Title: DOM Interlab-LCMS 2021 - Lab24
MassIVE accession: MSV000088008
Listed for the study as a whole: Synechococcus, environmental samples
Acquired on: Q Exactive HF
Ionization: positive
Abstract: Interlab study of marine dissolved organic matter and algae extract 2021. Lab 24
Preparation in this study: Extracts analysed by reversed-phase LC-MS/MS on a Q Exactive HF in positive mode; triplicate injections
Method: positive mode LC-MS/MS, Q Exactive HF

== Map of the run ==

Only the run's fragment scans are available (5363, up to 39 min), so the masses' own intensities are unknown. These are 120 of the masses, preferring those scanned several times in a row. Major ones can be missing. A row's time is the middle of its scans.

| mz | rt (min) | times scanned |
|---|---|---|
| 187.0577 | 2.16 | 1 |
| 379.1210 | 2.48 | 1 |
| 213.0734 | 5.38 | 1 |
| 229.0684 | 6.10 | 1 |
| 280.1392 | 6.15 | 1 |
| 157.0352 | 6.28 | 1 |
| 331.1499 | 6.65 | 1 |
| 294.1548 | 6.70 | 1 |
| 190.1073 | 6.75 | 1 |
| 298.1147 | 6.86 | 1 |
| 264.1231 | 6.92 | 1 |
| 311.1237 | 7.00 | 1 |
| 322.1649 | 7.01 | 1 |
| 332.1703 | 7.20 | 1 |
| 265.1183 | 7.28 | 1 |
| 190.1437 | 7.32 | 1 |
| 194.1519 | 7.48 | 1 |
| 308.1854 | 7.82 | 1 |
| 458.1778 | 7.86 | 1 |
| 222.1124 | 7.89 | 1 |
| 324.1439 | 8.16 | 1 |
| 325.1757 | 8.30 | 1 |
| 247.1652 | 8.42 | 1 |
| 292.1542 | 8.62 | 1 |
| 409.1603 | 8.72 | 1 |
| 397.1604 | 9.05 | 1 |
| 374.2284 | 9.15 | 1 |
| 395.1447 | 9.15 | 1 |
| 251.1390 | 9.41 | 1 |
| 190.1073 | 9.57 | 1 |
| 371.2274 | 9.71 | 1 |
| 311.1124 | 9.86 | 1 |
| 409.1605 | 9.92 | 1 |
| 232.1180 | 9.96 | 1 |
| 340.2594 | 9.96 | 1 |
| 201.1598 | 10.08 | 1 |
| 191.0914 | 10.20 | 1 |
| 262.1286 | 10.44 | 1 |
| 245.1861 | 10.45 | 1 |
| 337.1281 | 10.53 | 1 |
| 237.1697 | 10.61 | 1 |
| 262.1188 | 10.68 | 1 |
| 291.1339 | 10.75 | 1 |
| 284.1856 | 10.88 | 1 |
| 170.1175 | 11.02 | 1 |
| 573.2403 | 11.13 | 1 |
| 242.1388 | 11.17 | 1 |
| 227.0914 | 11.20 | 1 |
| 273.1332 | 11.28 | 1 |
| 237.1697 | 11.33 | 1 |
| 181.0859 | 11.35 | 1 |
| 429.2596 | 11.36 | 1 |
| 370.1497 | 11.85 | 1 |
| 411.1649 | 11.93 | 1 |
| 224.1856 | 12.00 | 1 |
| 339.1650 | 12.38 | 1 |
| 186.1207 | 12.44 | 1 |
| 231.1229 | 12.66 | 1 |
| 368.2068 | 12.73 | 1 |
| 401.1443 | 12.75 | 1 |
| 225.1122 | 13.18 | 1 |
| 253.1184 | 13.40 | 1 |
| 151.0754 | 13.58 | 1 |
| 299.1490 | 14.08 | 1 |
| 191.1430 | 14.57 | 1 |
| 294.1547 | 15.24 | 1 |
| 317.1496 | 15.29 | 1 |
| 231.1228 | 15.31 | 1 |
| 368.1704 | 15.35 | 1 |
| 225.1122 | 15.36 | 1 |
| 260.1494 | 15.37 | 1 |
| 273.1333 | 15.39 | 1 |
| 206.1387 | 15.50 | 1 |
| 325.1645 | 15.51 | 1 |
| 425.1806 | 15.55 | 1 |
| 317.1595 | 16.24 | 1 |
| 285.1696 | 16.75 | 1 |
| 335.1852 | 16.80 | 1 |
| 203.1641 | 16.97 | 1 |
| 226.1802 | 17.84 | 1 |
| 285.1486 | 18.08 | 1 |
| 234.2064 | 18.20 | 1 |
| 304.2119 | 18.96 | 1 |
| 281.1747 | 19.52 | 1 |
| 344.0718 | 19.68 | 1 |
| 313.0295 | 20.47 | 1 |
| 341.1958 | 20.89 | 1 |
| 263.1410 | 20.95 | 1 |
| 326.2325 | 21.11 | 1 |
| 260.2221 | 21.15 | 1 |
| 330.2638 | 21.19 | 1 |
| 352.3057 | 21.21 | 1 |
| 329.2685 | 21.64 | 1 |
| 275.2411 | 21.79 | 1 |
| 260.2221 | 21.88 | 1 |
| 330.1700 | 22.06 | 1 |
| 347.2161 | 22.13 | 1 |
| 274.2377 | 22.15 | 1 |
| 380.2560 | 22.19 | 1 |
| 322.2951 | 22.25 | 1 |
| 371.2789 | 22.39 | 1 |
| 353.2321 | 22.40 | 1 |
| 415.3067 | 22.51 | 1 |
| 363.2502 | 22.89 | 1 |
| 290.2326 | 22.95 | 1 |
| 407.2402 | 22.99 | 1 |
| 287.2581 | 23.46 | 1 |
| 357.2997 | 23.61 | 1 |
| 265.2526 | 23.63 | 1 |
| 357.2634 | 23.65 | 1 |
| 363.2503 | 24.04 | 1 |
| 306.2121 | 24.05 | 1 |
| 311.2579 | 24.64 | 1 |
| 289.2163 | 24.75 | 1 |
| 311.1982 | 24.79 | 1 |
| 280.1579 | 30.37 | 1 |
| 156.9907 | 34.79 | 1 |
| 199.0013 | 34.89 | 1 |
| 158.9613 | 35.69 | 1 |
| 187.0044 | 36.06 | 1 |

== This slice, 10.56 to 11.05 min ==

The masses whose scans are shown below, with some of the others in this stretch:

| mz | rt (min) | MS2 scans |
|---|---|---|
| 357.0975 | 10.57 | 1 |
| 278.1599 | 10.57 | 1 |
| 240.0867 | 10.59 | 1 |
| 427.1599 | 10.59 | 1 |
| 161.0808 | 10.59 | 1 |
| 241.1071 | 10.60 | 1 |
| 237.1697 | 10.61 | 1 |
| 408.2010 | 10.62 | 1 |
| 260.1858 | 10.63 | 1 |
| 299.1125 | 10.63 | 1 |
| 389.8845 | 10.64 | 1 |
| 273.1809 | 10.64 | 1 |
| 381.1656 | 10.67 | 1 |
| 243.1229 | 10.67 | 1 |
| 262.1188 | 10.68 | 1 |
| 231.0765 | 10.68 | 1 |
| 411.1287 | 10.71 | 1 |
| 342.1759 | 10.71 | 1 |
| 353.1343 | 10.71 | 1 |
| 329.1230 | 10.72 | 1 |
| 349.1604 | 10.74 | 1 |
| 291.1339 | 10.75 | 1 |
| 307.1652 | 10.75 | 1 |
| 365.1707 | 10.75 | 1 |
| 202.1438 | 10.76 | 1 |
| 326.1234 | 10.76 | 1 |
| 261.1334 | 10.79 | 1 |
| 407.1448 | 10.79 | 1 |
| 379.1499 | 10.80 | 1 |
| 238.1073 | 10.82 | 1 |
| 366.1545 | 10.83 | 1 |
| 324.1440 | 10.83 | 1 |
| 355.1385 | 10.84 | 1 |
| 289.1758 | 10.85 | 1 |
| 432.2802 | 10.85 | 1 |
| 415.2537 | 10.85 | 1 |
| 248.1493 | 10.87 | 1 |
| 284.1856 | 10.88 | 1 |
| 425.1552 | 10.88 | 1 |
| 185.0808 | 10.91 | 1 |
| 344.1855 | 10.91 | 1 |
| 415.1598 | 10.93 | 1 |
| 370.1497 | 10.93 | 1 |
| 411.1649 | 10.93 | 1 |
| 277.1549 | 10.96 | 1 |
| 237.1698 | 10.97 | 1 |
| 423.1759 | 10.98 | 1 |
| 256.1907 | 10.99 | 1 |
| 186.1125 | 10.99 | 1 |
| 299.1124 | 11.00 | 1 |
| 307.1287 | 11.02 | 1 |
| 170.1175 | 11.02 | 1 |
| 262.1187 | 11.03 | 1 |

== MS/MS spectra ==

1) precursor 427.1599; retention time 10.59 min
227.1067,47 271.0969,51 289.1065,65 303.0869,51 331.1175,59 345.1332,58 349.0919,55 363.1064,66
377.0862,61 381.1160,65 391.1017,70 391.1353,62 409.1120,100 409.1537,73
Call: Ion C20H27O10+, likely [M+H]+ of C20H26O10; structure open. (p = 0.96).
Assigned peaks: 227.1067 C15H15O2+ | 289.1065 C16H17O5+ loss of C4H10O5 | 331.1175 C18H19O6+ | 345.1332 C19H21O6+ | 349.0919 C17H17O8+

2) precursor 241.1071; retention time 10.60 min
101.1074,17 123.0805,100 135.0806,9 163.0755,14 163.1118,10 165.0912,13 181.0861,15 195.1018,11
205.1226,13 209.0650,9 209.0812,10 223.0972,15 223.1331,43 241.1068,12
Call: Ion C12H17O5+, likely [M+H]+ of C12H16O5; structure open. (p = 0.80).
Assigned peaks: 123.0805 C8H11O+ loss of C4H6O4 | 135.0806 C9H11O+ loss of C3H6O4 | 163.0755 C10H11O2+ loss of C2H6O3 | 163.1118 C11H15O+ loss of CH2O4 | 165.0912 C10H13O2+ loss of C2H4O3 | 181.0861 C10H13O3+ loss of C2H4O2 | 195.1018 C11H15O3+ loss of CH2O2 | 209.0812 C11H13O4+ loss of CH4O | 223.0972 C12H15O4+ loss of H2O | 241.1068 C12H17O5+ precursor

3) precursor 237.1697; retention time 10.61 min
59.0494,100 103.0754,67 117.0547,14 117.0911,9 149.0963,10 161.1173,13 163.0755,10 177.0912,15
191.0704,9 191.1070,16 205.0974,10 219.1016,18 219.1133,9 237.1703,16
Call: Ion C11H25O5+, likely [M+H]+ of C11H24O5; structure open. (p = 0.99). Class: Organooxygen compounds.
Assigned peaks: 59.0494 C3H7O+ loss of C8H18O4 | 103.0754 C5H11O2+ loss of C6H14O3 | 117.0547 C5H9O3+ | 117.0911 C6H13O2+ loss of C5H12O3 | 149.0963 C10H13O+ | 161.1173 C8H17O3+ loss of C3H8O2 | 237.1703 C11H25O5+ precursor

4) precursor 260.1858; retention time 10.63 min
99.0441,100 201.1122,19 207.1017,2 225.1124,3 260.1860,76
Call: Composition C13H26NO4+; not identified further. (p = 1.00).
Assigned peaks: 99.0441 C5H7O2+ loss of C8H19NO2 | 201.1122 C10H17O4+ loss of C3H9N | 260.1860 C13H26NO4+ precursor
Chance of each structure for C13H26NO4 [M]+: [4-carboxy-3-(3-methylbutanoyloxy)butyl]-trimethylazanium, CC(C)CC(=O)OC(CC[N+](C)(C)C)CC(=O)O, p=0.09 | (4-carboxy-3-pentanoyloxybutyl)-trimethylazanium, CCCCC(=O)OC(CC[N+](C)(C)C)CC(=O)O, p=0.05 | other, p=0.86

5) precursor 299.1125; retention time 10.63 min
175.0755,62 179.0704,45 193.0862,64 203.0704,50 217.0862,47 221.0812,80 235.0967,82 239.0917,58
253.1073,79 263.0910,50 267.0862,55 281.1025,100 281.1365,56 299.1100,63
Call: Ion C14H19O7+, likely [M+H]+ of C14H18O7; structure open. (p = 0.86).
Assigned peaks: 175.0755 C11H11O2+ loss of C3H8O5 | 179.0704 C10H11O3+ loss of C4H8O4 | 193.0862 C11H13O3+ loss of C3H6O4 | 203.0704 C12H11O3+ | 217.0862 C13H13O3+ | 221.0812 C12H13O4+ loss of C2H6O3 | 235.0967 C13H15O4+ loss of CH2O2 + H2O | 239.0917 C12H15O5+ loss of C2H4O2 | 253.1073 C13H17O5+ loss of CH2O2 | 263.0910 C14H15O5+ loss of 2 H2O | 267.0862 C13H15O6+ loss of CH4O | 281.1025 C14H17O6+ loss of H2O | 299.1100 C14H19O7+ precursor

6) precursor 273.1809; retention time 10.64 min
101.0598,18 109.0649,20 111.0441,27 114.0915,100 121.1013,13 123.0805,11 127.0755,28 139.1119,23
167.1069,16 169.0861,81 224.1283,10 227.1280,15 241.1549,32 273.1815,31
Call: Ion C13H25N2O4+, likely [M+H]+ of C13H24N2O4; structure open. (p = 0.96). Class: Fatty Acyls.
Assigned peaks: 101.0598 C5H9O2+ loss of C8H16N2O2 | 109.0649 C7H9O+ loss of C6H16N2O3 | 111.0441 C6H7O2+ loss of C7H18N2O2 | 114.0915 C6H12NO+ loss of C7H13NO3 | 121.1013 C9H13+ loss of C4H12N2O4 | 123.0805 C8H11O+ loss of C5H14N2O3 | 127.0755 C7H11O2+ loss of C6H14N2O2 | 139.1119 C9H15O+ loss of C4H10N2O3 | 167.1069 C10H15O2+ loss of C3H10N2O2 | 169.0861 C9H13O3+ loss of C4H12N2O | 224.1283 C12H18NO3+ | 227.1280 C12H19O4+ loss of CH6N2 | 241.1549 C12H21N2O3+ loss of CH4O | 273.1815 C13H25N2O4+ precursor

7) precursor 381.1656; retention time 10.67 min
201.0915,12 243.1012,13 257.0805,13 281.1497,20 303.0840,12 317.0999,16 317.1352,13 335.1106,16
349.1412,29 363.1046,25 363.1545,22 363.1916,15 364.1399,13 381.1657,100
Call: Neutral losses: NH3 to 364.1399, H2O to 363.1545.

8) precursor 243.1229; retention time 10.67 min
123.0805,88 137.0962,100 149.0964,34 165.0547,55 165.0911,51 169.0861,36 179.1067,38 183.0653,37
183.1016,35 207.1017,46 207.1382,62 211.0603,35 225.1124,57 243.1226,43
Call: Ion C12H19O5+, likely [M+H]+ of C12H18O5; structure open. (p = 0.92).
Assigned peaks: 123.0805 C8H11O+ loss of C4H8O4 | 137.0962 C9H13O+ loss of C3H6O4 | 149.0964 C10H13O+ loss of C2H6O4 | 165.0547 C9H9O3+ | 165.0911 C10H13O2+ loss of C2H6O3 | 169.0861 C9H13O3+ loss of C3H6O2 | 179.1067 C11H15O2+ loss of CH2O2 + H2O | 183.0653 C9H11O4+ loss of C3H8O | 183.1016 C10H15O3+ loss of C2H4O2 | 207.1017 C12H15O3+ loss of 2 H2O | 225.1124 C12H17O4+ loss of H2O | 243.1226 C12H19O5+ precursor

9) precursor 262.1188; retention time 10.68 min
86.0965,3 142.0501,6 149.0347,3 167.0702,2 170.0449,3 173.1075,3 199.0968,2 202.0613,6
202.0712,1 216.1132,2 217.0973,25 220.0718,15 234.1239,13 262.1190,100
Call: Neutral formula C13H15N3O3 ([M+H]+); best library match Imazapyr, SMILES CC(C)C1(C)N=C(c2ncccc2C(=O)O)NC1=O.
Assigned peaks: 86.0965 C5H12N+ loss of C8H4N2O3 | 149.0347 C7H5N2O2+ loss of C6H11NO | 173.1075 C11H13N2+ loss of C2H3NO3 | 202.0613 C10H8N3O2+ loss of C3H8O | 216.1132 C12H14N3O+ loss of CH2O2 | 217.0973 C12H13N2O2+ loss of CH3NO | 220.0718 C10H10N3O3+ loss of C3H6 | 234.1239 C12H16N3O2+ loss of CO | 262.1190 C13H16N3O3+ precursor

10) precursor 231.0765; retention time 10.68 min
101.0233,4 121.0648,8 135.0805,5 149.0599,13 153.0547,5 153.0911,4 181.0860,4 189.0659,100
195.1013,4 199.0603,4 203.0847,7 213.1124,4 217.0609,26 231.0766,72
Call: Ion C12H11N2O3+, likely [M+H]+ of C12H10N2O3; structure open. (p = 0.86).
Assigned peaks: 101.0233 C4H5O3+ loss of C8H6N2 | 121.0648 C8H9O+ loss of C4H2N2O2 | 135.0805 C9H11O+ loss of C3N2O2 | 149.0599 C9H9O2+ loss of C3H2N2O | 153.0547 C8H9O3+ loss of C4H2N2 | 189.0659 C10H9N2O2+ loss of C2H2O | 217.0609 C11H9N2O3+ loss of CH2 | 231.0766 C12H11N2O3+ precursor

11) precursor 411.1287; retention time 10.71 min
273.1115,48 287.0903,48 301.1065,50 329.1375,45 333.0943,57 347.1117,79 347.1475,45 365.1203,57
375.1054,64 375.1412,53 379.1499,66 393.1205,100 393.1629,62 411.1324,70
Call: Tentative composition C19H23O10+. (p = 0.67).
Assigned peaks: 273.1115 C16H17O4+ loss of C3H6O6 | 301.1065 C17H17O5+ loss of C2H6O5 | 411.1324 C19H23O10+ precursor

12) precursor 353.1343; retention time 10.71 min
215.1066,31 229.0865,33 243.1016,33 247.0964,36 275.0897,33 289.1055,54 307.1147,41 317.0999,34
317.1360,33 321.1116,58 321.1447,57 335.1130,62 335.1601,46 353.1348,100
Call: Tentative composition C16H21N2O7+. This spectrum alone may not be enough to confirm it. (p = 0.73).
Assigned peaks: 215.1066 C14H15O2+ loss of C2H6N2O5 | 229.0865 C14H13O3+ loss of C2H8N2O4 | 243.1016 C15H15O3+ loss of CH6N2O4 | 247.0964 C14H15O4+ loss of C2H6N2O3 | 353.1348 C16H21N2O7+ precursor

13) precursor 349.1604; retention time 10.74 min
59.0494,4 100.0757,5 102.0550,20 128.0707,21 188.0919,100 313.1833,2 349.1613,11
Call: Ion C14H25N2O8+, likely [M+H]+ of C14H24N2O8; structure open. (p = 0.98). Class: Carboxylic acids and derivatives.
Assigned peaks: 100.0757 C5H10NO+ | 102.0550 C4H8NO2+ | 128.0707 C6H10NO2+ | 188.0919 C8H14NO4+ loss of C6H11NO4 | 349.1613 C14H25N2O8+ precursor
Chance of each structure for C14H24N2O8 [M+H]+: O=C(O)CCN(CCC(=O)O)CCN(CCC(=O)O)CCC(=O)O, p=0.30 | COC(=O)CN(CCN(CC(=O)OC)CC(=O)OC)CC(=O)OC, p=0.27 | other, p=0.43

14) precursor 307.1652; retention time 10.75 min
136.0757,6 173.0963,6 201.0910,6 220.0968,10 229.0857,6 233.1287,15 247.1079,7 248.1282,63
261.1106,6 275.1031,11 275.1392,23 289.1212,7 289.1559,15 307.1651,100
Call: Ion C16H23N2O4+, likely [M+H]+ of C16H22N2O4; structure open. (p = 0.80).
Assigned peaks: 136.0757 C8H10NO+ loss of C8H13NO3 | 173.0963 C12H13O+ loss of C4H10N2O3 | 201.0910 C13H13O2+ loss of C3H10N2O2 | 220.0968 C12H14NO3+ loss of C4H9NO | 229.0857 C14H13O3+ | 233.1287 C13H17N2O2+ loss of C3H6O2 | 247.1079 C13H15N2O3+ loss of C3H8O | 248.1282 C14H18NO3+ loss of C2H5NO | 275.1392 C15H19N2O3+ loss of CH4O | 307.1651 C16H23N2O4+ precursor

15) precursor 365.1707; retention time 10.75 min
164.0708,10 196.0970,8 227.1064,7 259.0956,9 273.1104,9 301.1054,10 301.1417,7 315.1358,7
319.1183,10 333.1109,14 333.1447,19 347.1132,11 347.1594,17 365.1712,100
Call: Composition C18H25N2O6+; not identified further. This ion alone may not settle the call. (p = 0.96).
Assigned peaks: 164.0708 C9H10NO2+ | 196.0970 C10H14NO3+ loss of C8H11NO3 | 227.1064 C15H15O2+ loss of C3H10N2O4 | 319.1183 C17H19O6+ loss of CH6N2 | 333.1447 C17H21N2O5+ loss of CH4O | 347.1594 C18H23N2O5+ loss of H2O | 365.1712 C18H25N2O6+ precursor

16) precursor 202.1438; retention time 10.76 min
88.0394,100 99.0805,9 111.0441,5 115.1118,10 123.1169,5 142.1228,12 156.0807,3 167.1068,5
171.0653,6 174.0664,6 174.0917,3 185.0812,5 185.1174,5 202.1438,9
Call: Ion C10H20NO3+, likely [M+H]+ of C10H19NO3; structure open. (p = 0.99).
Assigned peaks: 88.0394 C3H6NO2+ loss of C7H14O | 99.0805 C6H11O+ loss of C4H9NO2 | 111.0441 C6H7O2+ | 115.1118 C7H15O+ loss of C3H5NO2 | 123.1169 C9H15+ loss of CH5NO3 | 142.1228 C8H16NO+ loss of C2H4O2 | 167.1068 C10H15O2+ loss of H2O + NH3 | 185.1174 C10H17O3+ loss of NH3 | 202.1438 C10H20NO3+ precursor

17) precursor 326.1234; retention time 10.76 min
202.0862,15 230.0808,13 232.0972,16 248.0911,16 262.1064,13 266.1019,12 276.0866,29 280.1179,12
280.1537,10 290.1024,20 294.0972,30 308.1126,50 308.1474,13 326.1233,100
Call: Ion C15H20NO7+, likely [M+H]+ of C15H19NO7; structure open. (p = 0.84).
Assigned peaks: 202.0862 C12H12NO2+ loss of C3H8O5 | 230.0808 C13H12NO3+ | 232.0972 C13H14NO3+ loss of C2H6O4 | 248.0911 C13H14NO4+ loss of C2H6O3 | 266.1019 C13H16NO5+ loss of C2H4O2 | 276.0866 C14H14NO5+ | 280.1179 C14H18NO5+ loss of CH2O2 | 290.1024 C15H16NO5+ loss of 2 H2O | 294.0972 C14H16NO6+ loss of CH4O | 308.1126 C15H18NO6+ loss of H2O | 326.1233 C15H20NO7+ precursor

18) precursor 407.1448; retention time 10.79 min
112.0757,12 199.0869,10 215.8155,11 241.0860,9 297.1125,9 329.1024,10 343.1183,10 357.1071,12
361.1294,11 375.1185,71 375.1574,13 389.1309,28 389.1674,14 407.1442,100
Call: Tentative composition C19H23N2O8+. This ion alone may not settle the call. (p = 0.52).
Assigned peaks: 112.0757 C6H10NO+ | 199.0869 C12H11N2O+ | 241.0860 C15H13O3+ loss of C4H10N2O5 | 297.1125 C18H17O4+ loss of CH6N2O4 | 329.1024 C18H17O6+ loss of CH6N2O2 | 375.1185 C18H19N2O7+ loss of CH4O | 407.1442 C19H23N2O8+ precursor

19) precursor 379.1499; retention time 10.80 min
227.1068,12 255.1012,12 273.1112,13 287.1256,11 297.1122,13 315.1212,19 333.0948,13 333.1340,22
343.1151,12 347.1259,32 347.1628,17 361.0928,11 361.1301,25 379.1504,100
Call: Tentative composition C18H23N2O7+. This spectrum alone may not be enough to confirm it. (p = 0.74).
Assigned peaks: 227.1068 C15H15O2+ loss of C3H8N2O5 | 255.1012 C16H15O3+ loss of C2H8N2O4 | 379.1504 C18H23N2O7+ precursor

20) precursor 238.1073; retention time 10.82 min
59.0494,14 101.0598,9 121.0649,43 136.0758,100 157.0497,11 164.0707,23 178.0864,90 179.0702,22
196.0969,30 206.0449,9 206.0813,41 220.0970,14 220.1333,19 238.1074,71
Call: Ion C12H16NO4+, likely [M+H]+ of C12H15NO4; structure open. (p = 0.85). Class: Carboxylic acids and derivatives.
Assigned peaks: 59.0494 C3H7O+ loss of C9H9NO3 | 101.0598 C5H9O2+ loss of C7H7NO2 | 121.0649 C8H9O+ loss of C4H7NO3 | 136.0758 C8H10NO+ loss of C4H6O3 | 157.0497 C7H9O4+ loss of C5H7N | 164.0707 C9H10NO2+ loss of C3H6O2 | 178.0864 C10H12NO2+ loss of C2H4O2 | 179.0702 C10H11O3+ loss of C2H5NO | 196.0969 C10H14NO3+ loss of C2H2O | 206.0813 C11H12NO3+ loss of CH4O | 220.0970 C12H14NO3+ loss of H2O | 238.1074 C12H16NO4+ precursor

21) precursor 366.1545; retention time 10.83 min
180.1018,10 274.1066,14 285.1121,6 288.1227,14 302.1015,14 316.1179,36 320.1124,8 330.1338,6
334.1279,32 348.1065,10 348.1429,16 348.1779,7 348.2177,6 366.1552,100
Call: Ion C18H24NO7+, likely [M+H]+ of C18H23NO7; structure open. (p = 0.84).
Assigned peaks: 180.1018 C10H14NO2+ loss of C8H10O5 | 285.1121 C17H17O4+ | 288.1227 C16H18NO4+ loss of C2H6O3 | 316.1179 C17H18NO5+ | 320.1124 C16H18NO6+ loss of C2H6O | 330.1338 C18H20NO5+ loss of 2 H2O | 334.1279 C17H20NO6+ loss of CH4O | 366.1552 C18H24NO7+ precursor

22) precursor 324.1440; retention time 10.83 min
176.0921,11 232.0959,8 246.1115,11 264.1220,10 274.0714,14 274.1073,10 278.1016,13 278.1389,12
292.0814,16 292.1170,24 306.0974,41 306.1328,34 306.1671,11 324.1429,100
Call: Ion C16H22NO6+, likely [M+H]+ of C16H21NO6; structure open.

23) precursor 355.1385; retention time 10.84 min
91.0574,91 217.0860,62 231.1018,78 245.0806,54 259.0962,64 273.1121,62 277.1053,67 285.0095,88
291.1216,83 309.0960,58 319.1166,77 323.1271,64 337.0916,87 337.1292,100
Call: Ion C17H23O8+, likely [M+H]+ of C17H22O8; structure open. (p = 0.91).
Assigned peaks: 217.0860 C13H13O3+ loss of C4H10O5 | 231.1018 C14H15O3+ loss of C3H8O5 | 245.0806 C14H13O4+ | 259.0962 C15H15O4+ | 273.1121 C16H17O4+ | 337.1292 C17H21O7+ loss of H2O

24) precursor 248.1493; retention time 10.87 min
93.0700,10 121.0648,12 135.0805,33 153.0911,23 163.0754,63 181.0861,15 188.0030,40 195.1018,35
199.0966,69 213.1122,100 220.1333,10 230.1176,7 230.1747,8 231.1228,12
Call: Ion C11H22NO5+, likely [M+NH4]+ of C11H18O5; structure open. (p = 0.99).
Assigned peaks: 93.0700 C7H9+ | 121.0648 C8H9O+ | 135.0805 C9H11O+ | 153.0911 C9H13O2+ | 163.0754 C10H11O2+ | 181.0861 C10H13O3+ | 195.1018 C11H15O3+ loss of 2 H2O + NH3 | 199.0966 C10H15O4+ | 213.1122 C11H17O4+ loss of H2O + NH3 | 231.1228 C11H19O5+ loss of NH3

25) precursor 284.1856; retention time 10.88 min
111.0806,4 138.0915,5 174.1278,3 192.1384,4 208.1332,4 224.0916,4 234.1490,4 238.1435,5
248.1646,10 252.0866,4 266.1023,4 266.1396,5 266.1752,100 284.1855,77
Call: Composition C15H26NO4+; not identified further. (p = 1.00).
Assigned peaks: 111.0806 C7H11O+ loss of C8H15NO3 | 138.0915 C8H12NO+ loss of C7H14O3 | 208.1332 C12H18NO2+ loss of C3H8O2 | 238.1435 C13H20NO3+ loss of C2H6O | 248.1646 C15H22NO2+ loss of 2 H2O | 266.1752 C15H24NO3+ loss of H2O | 284.1855 C15H26NO4+ precursor

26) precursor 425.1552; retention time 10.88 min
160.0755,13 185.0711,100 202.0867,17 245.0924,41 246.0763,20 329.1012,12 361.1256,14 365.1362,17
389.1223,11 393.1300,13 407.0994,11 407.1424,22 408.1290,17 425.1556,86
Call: Ion C19H25N2O9+, likely [M+H]+ of C19H24N2O9; structure open. (p = 0.71).
Assigned peaks: 160.0755 C10H10NO+ | 185.0711 C11H9N2O+ | 202.0867 C12H12NO2+ | 245.0924 C13H13N2O3+ loss of C6H12O6 | 246.0763 C13H12NO4+ loss of C6H13NO5 | 393.1300 C18H21N2O8+ loss of CH4O | 408.1290 C19H22NO9+ loss of NH3 | 425.1556 C19H25N2O9+ precursor

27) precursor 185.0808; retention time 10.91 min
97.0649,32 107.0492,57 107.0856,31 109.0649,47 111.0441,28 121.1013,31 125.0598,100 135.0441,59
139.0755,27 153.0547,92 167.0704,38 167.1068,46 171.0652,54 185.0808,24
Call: Composition C9H13O4+; not identified further. (p = 1.00).
Assigned peaks: 97.0649 C6H9O+ loss of C3H4O3 | 107.0492 C7H7O+ loss of C2H6O3 | 107.0856 C8H11+ loss of CH2O4 | 109.0649 C7H9O+ loss of C2H4O3 | 111.0441 C6H7O2+ loss of C3H6O2 | 125.0598 C7H9O2+ loss of C2H4O2 | 135.0441 C8H7O2+ | 139.0755 C8H11O2+ loss of CH2O2 | 153.0547 C8H9O3+ loss of CH4O | 167.0704 C9H11O3+ loss of H2O | 171.0652 C8H11O4+ loss of CH2 | 185.0808 C9H13O4+ precursor

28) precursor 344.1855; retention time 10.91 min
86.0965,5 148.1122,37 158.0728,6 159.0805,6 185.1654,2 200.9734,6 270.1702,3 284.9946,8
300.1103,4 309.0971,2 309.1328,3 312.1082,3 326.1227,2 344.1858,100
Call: Composition C20H26NO4+; not identified further. (p = 0.91).
Assigned peaks: 86.0965 C5H12N+ | 148.1122 C10H14N+ loss of C10H12O4 | 158.0728 C11H10O+• | 159.0805 C11H11O+ loss of C9H15NO3 | 344.1858 C20H26NO4+ precursor

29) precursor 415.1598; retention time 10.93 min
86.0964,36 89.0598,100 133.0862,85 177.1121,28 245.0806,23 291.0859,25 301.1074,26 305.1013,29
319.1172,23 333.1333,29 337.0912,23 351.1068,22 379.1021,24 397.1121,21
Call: Small ions: 133.0862 C6H13O3+, 89.0598 C4H9O2+, 86.0964 C5H12N+.

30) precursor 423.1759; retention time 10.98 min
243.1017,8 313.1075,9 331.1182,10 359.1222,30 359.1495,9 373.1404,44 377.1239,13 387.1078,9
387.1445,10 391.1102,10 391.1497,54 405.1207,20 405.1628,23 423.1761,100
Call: Neutral losses: CH4O to 391.1497.

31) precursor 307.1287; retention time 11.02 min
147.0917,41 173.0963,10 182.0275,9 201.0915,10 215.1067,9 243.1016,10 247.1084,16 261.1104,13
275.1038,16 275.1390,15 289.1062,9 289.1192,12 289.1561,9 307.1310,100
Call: Neutral losses: H2O to 289.1192, CH4O to 275.1038, C2H4O2 to 247.1084. Small ions: 147.0917 C9H11N2+.

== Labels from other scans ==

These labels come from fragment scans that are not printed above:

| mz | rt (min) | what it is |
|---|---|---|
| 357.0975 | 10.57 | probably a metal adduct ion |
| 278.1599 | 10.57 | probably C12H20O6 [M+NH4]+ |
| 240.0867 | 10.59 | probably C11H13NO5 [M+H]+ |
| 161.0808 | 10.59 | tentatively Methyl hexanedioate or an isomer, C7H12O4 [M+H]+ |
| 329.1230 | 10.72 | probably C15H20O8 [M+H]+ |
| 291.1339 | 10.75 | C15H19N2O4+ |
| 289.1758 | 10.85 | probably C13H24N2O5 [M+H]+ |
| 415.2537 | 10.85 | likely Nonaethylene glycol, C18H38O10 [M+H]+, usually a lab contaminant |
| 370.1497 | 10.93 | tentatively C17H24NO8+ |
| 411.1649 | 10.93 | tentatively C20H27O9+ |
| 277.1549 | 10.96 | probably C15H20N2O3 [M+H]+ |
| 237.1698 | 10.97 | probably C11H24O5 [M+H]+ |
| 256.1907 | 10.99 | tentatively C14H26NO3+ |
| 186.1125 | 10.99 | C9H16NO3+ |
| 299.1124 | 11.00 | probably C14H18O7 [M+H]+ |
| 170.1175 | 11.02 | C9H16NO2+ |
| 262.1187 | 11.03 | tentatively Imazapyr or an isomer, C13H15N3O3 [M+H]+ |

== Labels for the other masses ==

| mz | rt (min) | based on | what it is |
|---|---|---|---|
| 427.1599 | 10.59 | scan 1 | probably C20H26O10 [M+H]+ |
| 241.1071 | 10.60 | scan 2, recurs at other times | probably C12H16O5 [M+H]+ (perhaps background, or a peak's tail) |
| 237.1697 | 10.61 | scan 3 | probably C11H24O5 [M+H]+ |
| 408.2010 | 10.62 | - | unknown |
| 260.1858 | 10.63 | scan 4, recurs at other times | C13H26NO4+ (perhaps background, or a peak's tail) |
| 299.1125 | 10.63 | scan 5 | probably C14H18O7 [M+H]+ |
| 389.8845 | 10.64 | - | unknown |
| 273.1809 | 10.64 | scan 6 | probably C13H24N2O4 [M+H]+ |
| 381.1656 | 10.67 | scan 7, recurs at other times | unknown (perhaps background, or a peak's tail) |
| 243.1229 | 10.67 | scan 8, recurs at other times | probably C12H18O5 [M+H]+ (perhaps background, or a peak's tail) |
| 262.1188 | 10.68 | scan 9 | putatively Imazapyr, C13H15N3O3 [M+H]+ |
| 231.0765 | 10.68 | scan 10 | probably C12H10N2O3 [M+H]+ |
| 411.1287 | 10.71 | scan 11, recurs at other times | tentatively C19H23O10+ (perhaps background, or a peak's tail) |
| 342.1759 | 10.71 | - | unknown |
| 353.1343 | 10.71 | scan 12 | tentatively C16H21N2O7+ |
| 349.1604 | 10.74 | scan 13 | probably C14H24N2O8 [M+H]+ |
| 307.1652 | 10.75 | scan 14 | probably C16H22N2O4 [M+H]+ |
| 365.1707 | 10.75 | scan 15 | probably C18H25N2O6+ |
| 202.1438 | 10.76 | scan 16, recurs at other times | probably C10H19NO3 [M+H]+ (perhaps background, or a peak's tail) |
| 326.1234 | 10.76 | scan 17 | probably C15H19NO7 [M+H]+ |
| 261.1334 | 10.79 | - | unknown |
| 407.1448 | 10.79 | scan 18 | tentatively C19H23N2O8+ |
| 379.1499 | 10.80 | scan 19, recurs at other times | tentatively C18H23N2O7+ (perhaps background, or a peak's tail) |
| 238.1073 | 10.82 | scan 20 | probably C12H15NO4 [M+H]+ |
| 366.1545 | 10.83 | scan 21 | probably C18H23NO7 [M+H]+ |
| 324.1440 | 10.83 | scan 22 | probably C16H21NO6 [M+H]+ |
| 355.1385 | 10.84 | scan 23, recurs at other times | probably C17H22O8 [M+H]+ (perhaps background, or a peak's tail) |
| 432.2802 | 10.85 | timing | probably [M+NH4]+ of the molecule that gives 415.2537 (likely Nonaethylene glycol), usually a lab contaminant |
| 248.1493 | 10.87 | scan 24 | probably C11H18O5 [M+NH4]+ |
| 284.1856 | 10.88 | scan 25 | C15H26NO4+ |
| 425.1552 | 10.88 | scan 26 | probably C19H24N2O9 [M+H]+ |
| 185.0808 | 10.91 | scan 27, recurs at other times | C9H13O4+ (perhaps background, or a peak's tail) |
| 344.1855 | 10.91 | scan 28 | C20H26NO4+ |
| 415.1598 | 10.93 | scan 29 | unknown |
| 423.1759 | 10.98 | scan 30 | unknown |
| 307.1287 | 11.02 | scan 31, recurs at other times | unknown (perhaps background, or a peak's tail) |

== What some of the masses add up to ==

- At 10.85 min, 2 masses probably come from one molecule, likely Nonaethylene glycol (C18H38O10), usually a lab contaminant: 415.2537 [M+H]+ and 432.2802 [M+NH4]+.